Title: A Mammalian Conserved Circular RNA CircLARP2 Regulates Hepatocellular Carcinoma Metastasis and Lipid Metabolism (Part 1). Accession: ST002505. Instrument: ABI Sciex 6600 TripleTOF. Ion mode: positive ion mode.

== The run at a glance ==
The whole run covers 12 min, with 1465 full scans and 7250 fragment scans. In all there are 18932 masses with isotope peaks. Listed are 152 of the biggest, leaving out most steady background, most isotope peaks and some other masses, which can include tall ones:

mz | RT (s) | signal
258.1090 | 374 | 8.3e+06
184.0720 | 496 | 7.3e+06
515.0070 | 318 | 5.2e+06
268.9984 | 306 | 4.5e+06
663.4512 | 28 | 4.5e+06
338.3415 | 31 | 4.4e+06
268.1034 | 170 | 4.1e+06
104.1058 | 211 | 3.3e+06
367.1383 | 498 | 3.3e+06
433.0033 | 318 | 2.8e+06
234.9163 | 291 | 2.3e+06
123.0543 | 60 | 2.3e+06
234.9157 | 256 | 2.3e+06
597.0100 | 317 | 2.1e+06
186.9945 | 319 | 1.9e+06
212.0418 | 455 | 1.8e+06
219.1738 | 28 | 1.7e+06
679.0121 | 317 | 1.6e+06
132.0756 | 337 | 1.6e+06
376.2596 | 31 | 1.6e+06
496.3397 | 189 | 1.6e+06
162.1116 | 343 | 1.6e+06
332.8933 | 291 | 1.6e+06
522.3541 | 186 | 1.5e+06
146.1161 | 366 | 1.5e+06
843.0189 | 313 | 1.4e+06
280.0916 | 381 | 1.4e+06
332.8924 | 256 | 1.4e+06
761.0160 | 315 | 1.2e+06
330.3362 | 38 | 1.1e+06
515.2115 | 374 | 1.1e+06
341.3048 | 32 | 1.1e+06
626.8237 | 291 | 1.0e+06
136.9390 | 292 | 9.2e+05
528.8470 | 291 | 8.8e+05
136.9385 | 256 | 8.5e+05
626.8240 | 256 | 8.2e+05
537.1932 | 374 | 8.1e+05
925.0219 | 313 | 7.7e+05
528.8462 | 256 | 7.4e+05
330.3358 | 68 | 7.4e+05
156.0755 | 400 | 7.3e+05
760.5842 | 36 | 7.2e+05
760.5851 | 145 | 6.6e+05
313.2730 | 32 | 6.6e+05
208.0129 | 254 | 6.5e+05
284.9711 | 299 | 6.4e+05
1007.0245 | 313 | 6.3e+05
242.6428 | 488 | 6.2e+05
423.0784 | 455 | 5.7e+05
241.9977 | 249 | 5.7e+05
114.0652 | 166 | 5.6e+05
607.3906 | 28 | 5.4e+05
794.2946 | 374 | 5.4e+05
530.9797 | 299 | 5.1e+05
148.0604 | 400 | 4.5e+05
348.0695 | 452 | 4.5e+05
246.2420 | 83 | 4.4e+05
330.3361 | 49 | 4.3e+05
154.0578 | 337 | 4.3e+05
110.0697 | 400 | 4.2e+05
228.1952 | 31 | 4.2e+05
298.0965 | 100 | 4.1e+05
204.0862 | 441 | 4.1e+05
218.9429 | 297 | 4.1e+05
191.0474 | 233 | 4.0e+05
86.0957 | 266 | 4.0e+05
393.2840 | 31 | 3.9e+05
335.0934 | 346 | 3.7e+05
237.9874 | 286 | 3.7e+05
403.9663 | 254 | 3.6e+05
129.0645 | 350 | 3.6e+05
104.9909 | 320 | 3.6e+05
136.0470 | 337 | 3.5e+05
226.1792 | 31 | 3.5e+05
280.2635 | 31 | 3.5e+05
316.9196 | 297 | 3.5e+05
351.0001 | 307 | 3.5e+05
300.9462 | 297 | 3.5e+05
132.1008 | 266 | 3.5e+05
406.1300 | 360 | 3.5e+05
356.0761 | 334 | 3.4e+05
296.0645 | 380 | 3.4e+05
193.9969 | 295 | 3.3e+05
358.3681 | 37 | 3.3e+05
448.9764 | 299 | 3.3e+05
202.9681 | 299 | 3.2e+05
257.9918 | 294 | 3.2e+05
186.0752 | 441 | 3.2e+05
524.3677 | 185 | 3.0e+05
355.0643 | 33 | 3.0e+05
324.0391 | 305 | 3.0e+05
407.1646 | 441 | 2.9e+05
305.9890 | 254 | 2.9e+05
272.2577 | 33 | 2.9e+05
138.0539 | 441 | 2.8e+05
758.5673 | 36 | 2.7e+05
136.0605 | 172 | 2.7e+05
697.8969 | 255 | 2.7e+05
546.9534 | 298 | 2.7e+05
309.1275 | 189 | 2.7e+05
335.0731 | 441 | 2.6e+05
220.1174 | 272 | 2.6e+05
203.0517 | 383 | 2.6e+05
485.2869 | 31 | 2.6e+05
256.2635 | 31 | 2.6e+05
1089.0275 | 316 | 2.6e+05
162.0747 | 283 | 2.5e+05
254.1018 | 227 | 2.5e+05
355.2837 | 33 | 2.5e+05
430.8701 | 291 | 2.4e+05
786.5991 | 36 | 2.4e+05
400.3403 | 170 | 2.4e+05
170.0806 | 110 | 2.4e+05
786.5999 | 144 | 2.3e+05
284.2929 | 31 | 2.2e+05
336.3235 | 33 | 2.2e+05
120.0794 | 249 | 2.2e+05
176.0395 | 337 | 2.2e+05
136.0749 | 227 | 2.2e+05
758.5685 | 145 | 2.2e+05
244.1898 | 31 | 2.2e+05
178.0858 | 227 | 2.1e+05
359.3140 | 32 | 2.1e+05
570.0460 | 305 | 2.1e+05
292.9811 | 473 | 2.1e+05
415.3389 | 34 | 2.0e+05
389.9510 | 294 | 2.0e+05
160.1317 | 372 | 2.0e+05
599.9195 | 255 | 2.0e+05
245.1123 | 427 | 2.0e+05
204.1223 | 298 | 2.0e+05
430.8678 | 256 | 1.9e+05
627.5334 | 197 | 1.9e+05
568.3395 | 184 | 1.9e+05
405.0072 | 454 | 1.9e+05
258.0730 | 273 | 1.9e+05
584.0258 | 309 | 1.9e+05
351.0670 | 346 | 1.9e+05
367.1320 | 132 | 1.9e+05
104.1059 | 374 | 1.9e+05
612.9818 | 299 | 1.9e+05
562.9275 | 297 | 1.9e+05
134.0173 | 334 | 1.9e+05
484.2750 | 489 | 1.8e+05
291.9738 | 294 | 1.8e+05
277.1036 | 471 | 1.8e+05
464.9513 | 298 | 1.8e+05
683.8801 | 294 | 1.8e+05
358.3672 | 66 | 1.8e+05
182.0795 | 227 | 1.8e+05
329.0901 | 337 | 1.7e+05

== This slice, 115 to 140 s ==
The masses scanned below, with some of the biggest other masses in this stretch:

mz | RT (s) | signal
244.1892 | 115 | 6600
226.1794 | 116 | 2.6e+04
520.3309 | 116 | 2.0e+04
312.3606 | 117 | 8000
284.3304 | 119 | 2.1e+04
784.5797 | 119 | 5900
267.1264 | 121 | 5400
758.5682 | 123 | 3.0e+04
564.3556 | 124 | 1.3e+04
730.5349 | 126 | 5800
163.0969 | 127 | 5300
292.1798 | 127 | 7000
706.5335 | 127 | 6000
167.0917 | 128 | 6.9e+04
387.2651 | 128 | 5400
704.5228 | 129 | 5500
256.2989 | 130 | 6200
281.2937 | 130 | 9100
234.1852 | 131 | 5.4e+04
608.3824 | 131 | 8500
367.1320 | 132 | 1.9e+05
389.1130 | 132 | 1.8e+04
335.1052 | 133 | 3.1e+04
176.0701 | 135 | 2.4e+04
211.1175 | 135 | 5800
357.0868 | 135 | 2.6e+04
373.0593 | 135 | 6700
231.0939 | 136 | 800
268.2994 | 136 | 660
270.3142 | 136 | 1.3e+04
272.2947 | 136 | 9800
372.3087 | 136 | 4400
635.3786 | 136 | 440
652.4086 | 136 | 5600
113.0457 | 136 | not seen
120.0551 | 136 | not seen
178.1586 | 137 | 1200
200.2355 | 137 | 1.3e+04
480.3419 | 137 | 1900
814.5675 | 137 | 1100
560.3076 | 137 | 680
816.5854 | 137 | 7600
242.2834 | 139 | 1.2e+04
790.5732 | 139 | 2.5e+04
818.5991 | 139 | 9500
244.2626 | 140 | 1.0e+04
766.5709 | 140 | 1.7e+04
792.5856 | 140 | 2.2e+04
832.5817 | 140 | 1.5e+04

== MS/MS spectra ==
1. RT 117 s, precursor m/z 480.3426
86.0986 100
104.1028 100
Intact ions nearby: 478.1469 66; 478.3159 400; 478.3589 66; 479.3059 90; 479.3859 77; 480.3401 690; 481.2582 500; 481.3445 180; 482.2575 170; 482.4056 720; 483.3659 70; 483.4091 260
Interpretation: Ion formula probably C24H51NO6P+. A better scan would help confirm this.

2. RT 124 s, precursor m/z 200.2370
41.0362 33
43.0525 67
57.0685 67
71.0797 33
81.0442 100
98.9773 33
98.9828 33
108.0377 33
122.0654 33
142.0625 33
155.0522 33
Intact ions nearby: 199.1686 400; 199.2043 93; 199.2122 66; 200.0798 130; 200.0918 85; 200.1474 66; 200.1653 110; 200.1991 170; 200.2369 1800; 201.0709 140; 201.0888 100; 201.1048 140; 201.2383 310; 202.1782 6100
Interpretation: Ion formula probably C13H30N+. Much of the strong signal is not assigned to this ion.

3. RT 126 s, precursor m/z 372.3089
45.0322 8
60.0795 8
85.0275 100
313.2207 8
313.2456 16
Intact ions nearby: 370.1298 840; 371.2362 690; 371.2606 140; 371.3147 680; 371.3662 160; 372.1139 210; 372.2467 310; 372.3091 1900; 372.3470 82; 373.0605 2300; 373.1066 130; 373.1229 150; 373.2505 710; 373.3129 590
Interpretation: The ion is C21H42NO4+. (p = 0.99). Likely class: Fatty Acyls.
Annotated peaks:
  m/z 45.0322 C2H5O+
  m/z 60.0795 C3H10N+
  m/z 85.0275 C4H5O2+

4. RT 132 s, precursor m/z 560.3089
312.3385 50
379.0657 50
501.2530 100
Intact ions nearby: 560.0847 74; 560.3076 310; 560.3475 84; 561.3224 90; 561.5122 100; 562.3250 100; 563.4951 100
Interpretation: The ion is C26H52KNO7P+. This ion alone may not settle the call. The spectrum may be mixed.

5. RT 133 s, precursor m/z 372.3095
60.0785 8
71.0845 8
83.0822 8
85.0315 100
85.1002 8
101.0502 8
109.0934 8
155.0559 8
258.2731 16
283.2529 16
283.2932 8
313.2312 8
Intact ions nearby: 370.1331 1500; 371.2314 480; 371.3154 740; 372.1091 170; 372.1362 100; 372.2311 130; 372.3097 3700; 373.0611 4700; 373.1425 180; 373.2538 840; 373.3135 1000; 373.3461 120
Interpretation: The ion is C21H42NO4+. Much of the strong signal is not assigned to this ion.

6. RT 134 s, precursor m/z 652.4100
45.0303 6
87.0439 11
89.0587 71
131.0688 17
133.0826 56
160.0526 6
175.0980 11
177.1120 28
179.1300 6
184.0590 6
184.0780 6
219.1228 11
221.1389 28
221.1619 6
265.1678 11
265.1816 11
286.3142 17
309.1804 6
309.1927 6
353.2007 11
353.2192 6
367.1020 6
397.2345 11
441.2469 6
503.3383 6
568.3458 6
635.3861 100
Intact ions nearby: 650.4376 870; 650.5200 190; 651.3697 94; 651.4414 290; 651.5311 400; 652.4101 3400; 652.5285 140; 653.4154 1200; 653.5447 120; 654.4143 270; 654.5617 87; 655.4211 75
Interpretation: Likely HO-PEG14-OH, OCCOCCOCCOCCOCCOCCOCCOCCOCCOCCOCCOCCOCCOCCO (C28H58O15, [M+NH4]+). (p = 0.82). Likely class: Organooxygen compounds.
Annotated peaks:
  m/z 87.0439 C4H7O2+
  m/z 89.0587 C4H9O2+ (piece *CCOCCO)
  m/z 131.0688 C6H11O3+
  m/z 177.1120 C8H17O4+ (piece *CCOCCOCCOCCO)
  m/z 184.0590 C8H10NO4+
  m/z 219.1228 C10H19O5+
  m/z 221.1389 C10H21O5+ (piece *CCOCCOCCOCCOCCO)
  m/z 635.3861 C28H59O15+ loss of NH3
Structure candidates for C28H58O15 [M+NH4]+, most likely first:
  HO-PEG14-OH, OCCOCCOCCOCCOCCOCCOCCOCCOCCOCCOCCOCCOCCOCCO (0.82)
  something else (0.18)

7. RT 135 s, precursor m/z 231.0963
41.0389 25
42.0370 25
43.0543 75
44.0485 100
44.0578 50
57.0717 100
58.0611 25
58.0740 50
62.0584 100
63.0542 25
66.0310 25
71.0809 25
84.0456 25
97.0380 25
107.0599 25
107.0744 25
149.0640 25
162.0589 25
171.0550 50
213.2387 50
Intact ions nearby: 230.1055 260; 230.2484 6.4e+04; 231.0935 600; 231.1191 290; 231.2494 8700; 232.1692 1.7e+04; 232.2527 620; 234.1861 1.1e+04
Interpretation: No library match. No formula scored well. Low-mass fragments fit 44.0485 C2H6N+, 43.0543 C3H7+, 41.0389 C3H5+. The spectrum may be mixed.

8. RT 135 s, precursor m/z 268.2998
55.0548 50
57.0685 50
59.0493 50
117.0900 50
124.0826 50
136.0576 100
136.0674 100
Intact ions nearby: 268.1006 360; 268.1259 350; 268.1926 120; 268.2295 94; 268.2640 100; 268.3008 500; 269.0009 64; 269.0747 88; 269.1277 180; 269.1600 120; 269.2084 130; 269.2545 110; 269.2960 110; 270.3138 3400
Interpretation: Ion formula probably C18H38N+. A better scan would help confirm this. Much of the strong signal is not assigned to this ion. The spectrum may be mixed.

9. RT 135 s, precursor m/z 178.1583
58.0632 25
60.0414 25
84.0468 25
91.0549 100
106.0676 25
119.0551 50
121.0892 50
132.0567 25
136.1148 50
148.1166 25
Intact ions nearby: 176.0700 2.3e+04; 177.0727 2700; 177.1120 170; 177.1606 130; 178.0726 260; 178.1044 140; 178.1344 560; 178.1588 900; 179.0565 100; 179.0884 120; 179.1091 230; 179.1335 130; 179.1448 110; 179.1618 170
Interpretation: The ion is C12H20N+. A better scan would help confirm this. The spectrum may be mixed.

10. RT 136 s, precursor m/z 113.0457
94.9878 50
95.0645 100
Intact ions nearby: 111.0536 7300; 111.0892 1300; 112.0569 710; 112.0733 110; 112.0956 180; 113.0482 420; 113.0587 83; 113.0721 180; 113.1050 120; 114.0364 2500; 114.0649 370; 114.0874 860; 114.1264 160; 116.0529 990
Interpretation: Ion formula probably C3H5N4O+. Possibly formed in the source. Much of the strong signal is not assigned to this ion. The spectrum may be mixed.

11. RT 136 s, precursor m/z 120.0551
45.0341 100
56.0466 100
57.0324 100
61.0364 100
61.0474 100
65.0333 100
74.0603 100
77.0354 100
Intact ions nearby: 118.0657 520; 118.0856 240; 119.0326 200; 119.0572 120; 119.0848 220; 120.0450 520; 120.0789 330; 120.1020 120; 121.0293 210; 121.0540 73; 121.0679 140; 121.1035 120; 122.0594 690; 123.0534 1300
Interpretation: Ion formula probably C6H6N3+. The call may need more than this one scan. Much of the strong signal is not assigned to this ion.

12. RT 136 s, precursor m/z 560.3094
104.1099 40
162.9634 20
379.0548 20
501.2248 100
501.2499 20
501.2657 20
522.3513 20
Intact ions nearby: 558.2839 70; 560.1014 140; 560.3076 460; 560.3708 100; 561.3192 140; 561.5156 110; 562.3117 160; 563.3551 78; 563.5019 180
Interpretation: The ion is C26H52KNO7P+. This ion alone may not settle the call.

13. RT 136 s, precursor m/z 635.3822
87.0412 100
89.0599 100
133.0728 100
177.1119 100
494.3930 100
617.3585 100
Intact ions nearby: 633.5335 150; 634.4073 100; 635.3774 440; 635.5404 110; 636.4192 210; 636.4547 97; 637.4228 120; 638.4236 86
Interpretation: Appears at about the same time as scan 6, and the two masses fit one molecule, C28H58O15, as [M+NH4]+ there and [M+H]+ here. That would make the ion C28H59O15+.

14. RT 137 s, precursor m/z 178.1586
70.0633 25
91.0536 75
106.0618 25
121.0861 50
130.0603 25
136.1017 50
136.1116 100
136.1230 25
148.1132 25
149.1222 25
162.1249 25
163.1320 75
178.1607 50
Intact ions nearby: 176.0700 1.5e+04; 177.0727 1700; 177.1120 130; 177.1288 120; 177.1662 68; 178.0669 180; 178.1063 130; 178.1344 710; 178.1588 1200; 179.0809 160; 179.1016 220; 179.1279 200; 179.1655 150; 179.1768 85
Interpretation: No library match. No formula scored well. Mass differences fit C3H6 to 136.1116.

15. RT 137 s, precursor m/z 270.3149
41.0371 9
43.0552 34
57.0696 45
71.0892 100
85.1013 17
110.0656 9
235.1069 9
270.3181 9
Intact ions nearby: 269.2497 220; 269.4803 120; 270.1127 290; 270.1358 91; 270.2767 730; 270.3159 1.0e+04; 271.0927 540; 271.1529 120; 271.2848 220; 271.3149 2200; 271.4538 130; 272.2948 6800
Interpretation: The ion is C18H40N+. Much of the strong signal is not assigned to this ion.

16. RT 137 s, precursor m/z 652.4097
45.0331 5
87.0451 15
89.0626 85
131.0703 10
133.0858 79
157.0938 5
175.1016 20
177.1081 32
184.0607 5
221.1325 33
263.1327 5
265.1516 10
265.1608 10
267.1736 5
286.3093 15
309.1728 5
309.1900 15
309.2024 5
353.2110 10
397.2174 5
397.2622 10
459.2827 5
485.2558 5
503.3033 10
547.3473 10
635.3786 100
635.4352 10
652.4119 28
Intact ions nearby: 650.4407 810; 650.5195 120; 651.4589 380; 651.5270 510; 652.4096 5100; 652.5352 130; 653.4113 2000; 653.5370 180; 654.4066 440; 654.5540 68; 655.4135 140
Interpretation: Likely HO-PEG14-OH, OCCOCCOCCOCCOCCOCCOCCOCCOCCOCCOCCOCCOCCOCCO (C28H58O15, [M+NH4]+). (p = 0.81). Likely class: Organooxygen compounds.
Annotated peaks:
  m/z 45.0331 C2H5O+
  m/z 87.0451 C4H7O2+
  m/z 131.0703 C6H11O3+
  m/z 133.0858 C6H13O3+ (piece *CCOCCOCCO)
  m/z 184.0607 C8H10NO4+
  m/z 221.1325 C17H17+
  m/z 267.1736 C19H23O+
  m/z 286.3093 C18H40NO+
  m/z 309.1900 C14H29O7+ (piece *CCOCCOCCOCCOCCOCCOCCO)
  m/z 353.2110 C23H29O3+
  m/z 459.2827 C20H43O11+ (piece *OCCOCCOCCOCCOCCOCCOCCOCCOCCOCCO)
  m/z 503.3033 C22H47O12+ (piece *OCCOCCOCCOCCOCCOCCOCCOCCOCCOCCOCCO)
  m/z 635.3786 C28H59O15+ loss of NH3
  m/z 652.4119 precursor
Structure candidates for C28H58O15 [M+NH4]+, most likely first:
  HO-PEG14-OH, OCCOCCOCCOCCOCCOCCOCCOCCOCCOCCOCCOCCOCCOCCO (0.81)
  something else (0.19)

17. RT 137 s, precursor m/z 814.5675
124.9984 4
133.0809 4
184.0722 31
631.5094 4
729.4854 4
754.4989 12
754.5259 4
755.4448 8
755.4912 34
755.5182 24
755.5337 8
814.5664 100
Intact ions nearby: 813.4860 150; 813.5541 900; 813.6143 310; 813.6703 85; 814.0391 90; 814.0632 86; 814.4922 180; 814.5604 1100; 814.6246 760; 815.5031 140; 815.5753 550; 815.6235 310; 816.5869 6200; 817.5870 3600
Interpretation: Ion formula probably C46H82NNaO7P+. (p = 0.85) Likely class: Glycerophospholipids. This ion alone may not settle the call. The spectrum may be mixed.
Annotated peaks:
  m/z 729.4854 C41H71NaO7P+ loss of C5H11N
  m/z 755.4912 C43H73NaO7P+ loss of C3H9N
  m/z 814.5664 precursor

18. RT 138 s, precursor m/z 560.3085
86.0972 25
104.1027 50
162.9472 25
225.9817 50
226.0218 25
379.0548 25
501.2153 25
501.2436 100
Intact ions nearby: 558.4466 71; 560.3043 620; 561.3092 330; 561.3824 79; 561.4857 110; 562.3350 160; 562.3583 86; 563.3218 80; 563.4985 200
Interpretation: Ion formula probably C26H52KNO7P+.

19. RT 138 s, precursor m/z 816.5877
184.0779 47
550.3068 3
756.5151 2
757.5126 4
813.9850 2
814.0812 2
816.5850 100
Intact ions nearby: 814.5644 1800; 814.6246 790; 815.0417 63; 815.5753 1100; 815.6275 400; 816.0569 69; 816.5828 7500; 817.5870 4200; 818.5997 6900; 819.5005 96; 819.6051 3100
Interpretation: The ion is C46H84NNaO7P+. This ion alone may not settle the call.

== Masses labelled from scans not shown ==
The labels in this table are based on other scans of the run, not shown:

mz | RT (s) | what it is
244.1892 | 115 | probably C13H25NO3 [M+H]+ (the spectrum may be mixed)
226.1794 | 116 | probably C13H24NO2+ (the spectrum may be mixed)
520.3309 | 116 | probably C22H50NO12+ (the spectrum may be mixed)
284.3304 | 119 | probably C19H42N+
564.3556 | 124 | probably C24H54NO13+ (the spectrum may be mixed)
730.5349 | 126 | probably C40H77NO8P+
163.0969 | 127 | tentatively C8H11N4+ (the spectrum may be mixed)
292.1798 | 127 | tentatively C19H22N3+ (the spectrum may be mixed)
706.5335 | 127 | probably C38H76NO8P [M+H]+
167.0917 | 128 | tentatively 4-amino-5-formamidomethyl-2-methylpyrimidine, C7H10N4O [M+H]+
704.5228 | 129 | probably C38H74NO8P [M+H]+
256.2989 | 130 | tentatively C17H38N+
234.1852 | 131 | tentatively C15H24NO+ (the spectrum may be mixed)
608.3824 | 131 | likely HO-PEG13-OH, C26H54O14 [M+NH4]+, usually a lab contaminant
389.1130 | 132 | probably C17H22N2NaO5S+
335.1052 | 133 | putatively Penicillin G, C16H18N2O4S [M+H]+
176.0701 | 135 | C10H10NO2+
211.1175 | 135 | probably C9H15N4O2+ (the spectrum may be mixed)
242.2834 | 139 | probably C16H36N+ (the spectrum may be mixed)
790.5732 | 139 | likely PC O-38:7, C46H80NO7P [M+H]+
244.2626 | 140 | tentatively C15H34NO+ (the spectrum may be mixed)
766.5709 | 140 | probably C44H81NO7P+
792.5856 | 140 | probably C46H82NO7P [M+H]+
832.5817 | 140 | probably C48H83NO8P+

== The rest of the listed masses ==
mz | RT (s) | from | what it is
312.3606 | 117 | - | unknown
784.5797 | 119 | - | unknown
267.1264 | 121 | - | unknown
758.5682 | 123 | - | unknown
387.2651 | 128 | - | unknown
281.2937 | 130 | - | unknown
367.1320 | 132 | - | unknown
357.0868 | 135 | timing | probably [M+Na]+ of the molecule that gives 335.1052 (putatively Penicillin G)
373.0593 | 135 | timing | probably [M+K]+ of the molecule that gives 335.1052 (putatively Penicillin G)
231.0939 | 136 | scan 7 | unknown
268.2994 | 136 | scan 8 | tentatively C18H38N+ (the spectrum may be mixed)
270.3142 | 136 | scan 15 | probably C18H40N+ (the spectrum may be mixed)
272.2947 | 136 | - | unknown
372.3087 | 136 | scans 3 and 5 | C21H42NO4+
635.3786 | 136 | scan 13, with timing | probably [M+H]+ of the molecule that gives 652.4086 (likely HO-PEG14-OH), usually a lab contaminant
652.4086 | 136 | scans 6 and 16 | likely HO-PEG14-OH, C28H58O15 [M+NH4]+, usually a lab contaminant
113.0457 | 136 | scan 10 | tentatively C3H5N4O+ (the spectrum may be mixed) (not in the survey scan, so doubtful)
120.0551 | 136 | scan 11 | tentatively C6H6N3+ (the spectrum may be mixed) (not in the survey scan, so doubtful)
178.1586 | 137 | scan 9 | probably C12H20N+ (the spectrum may be mixed)
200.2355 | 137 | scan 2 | tentatively C13H30N+ (the spectrum may be mixed)
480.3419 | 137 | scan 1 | tentatively C24H51NO6P+
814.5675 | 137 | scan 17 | tentatively C46H82NNaO7P+ (the spectrum may be mixed)
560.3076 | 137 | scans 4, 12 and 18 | probably C26H52KNO7P+ (the spectrum may be mixed)
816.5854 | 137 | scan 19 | probably C46H84NNaO7P+
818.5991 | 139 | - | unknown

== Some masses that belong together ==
- At 133 s, 3 masses probably come from one molecule, putatively Penicillin G (C16H18N2O4S): 335.1052 [M+H]+, 357.0868 [M+Na]+ and 373.0593 [M+K]+.
- At 136 s, 2 masses probably come from one molecule, likely HO-PEG14-OH (C28H58O15), usually a lab contaminant: 652.4086 [M+NH4]+ and 635.3786 [M+H]+.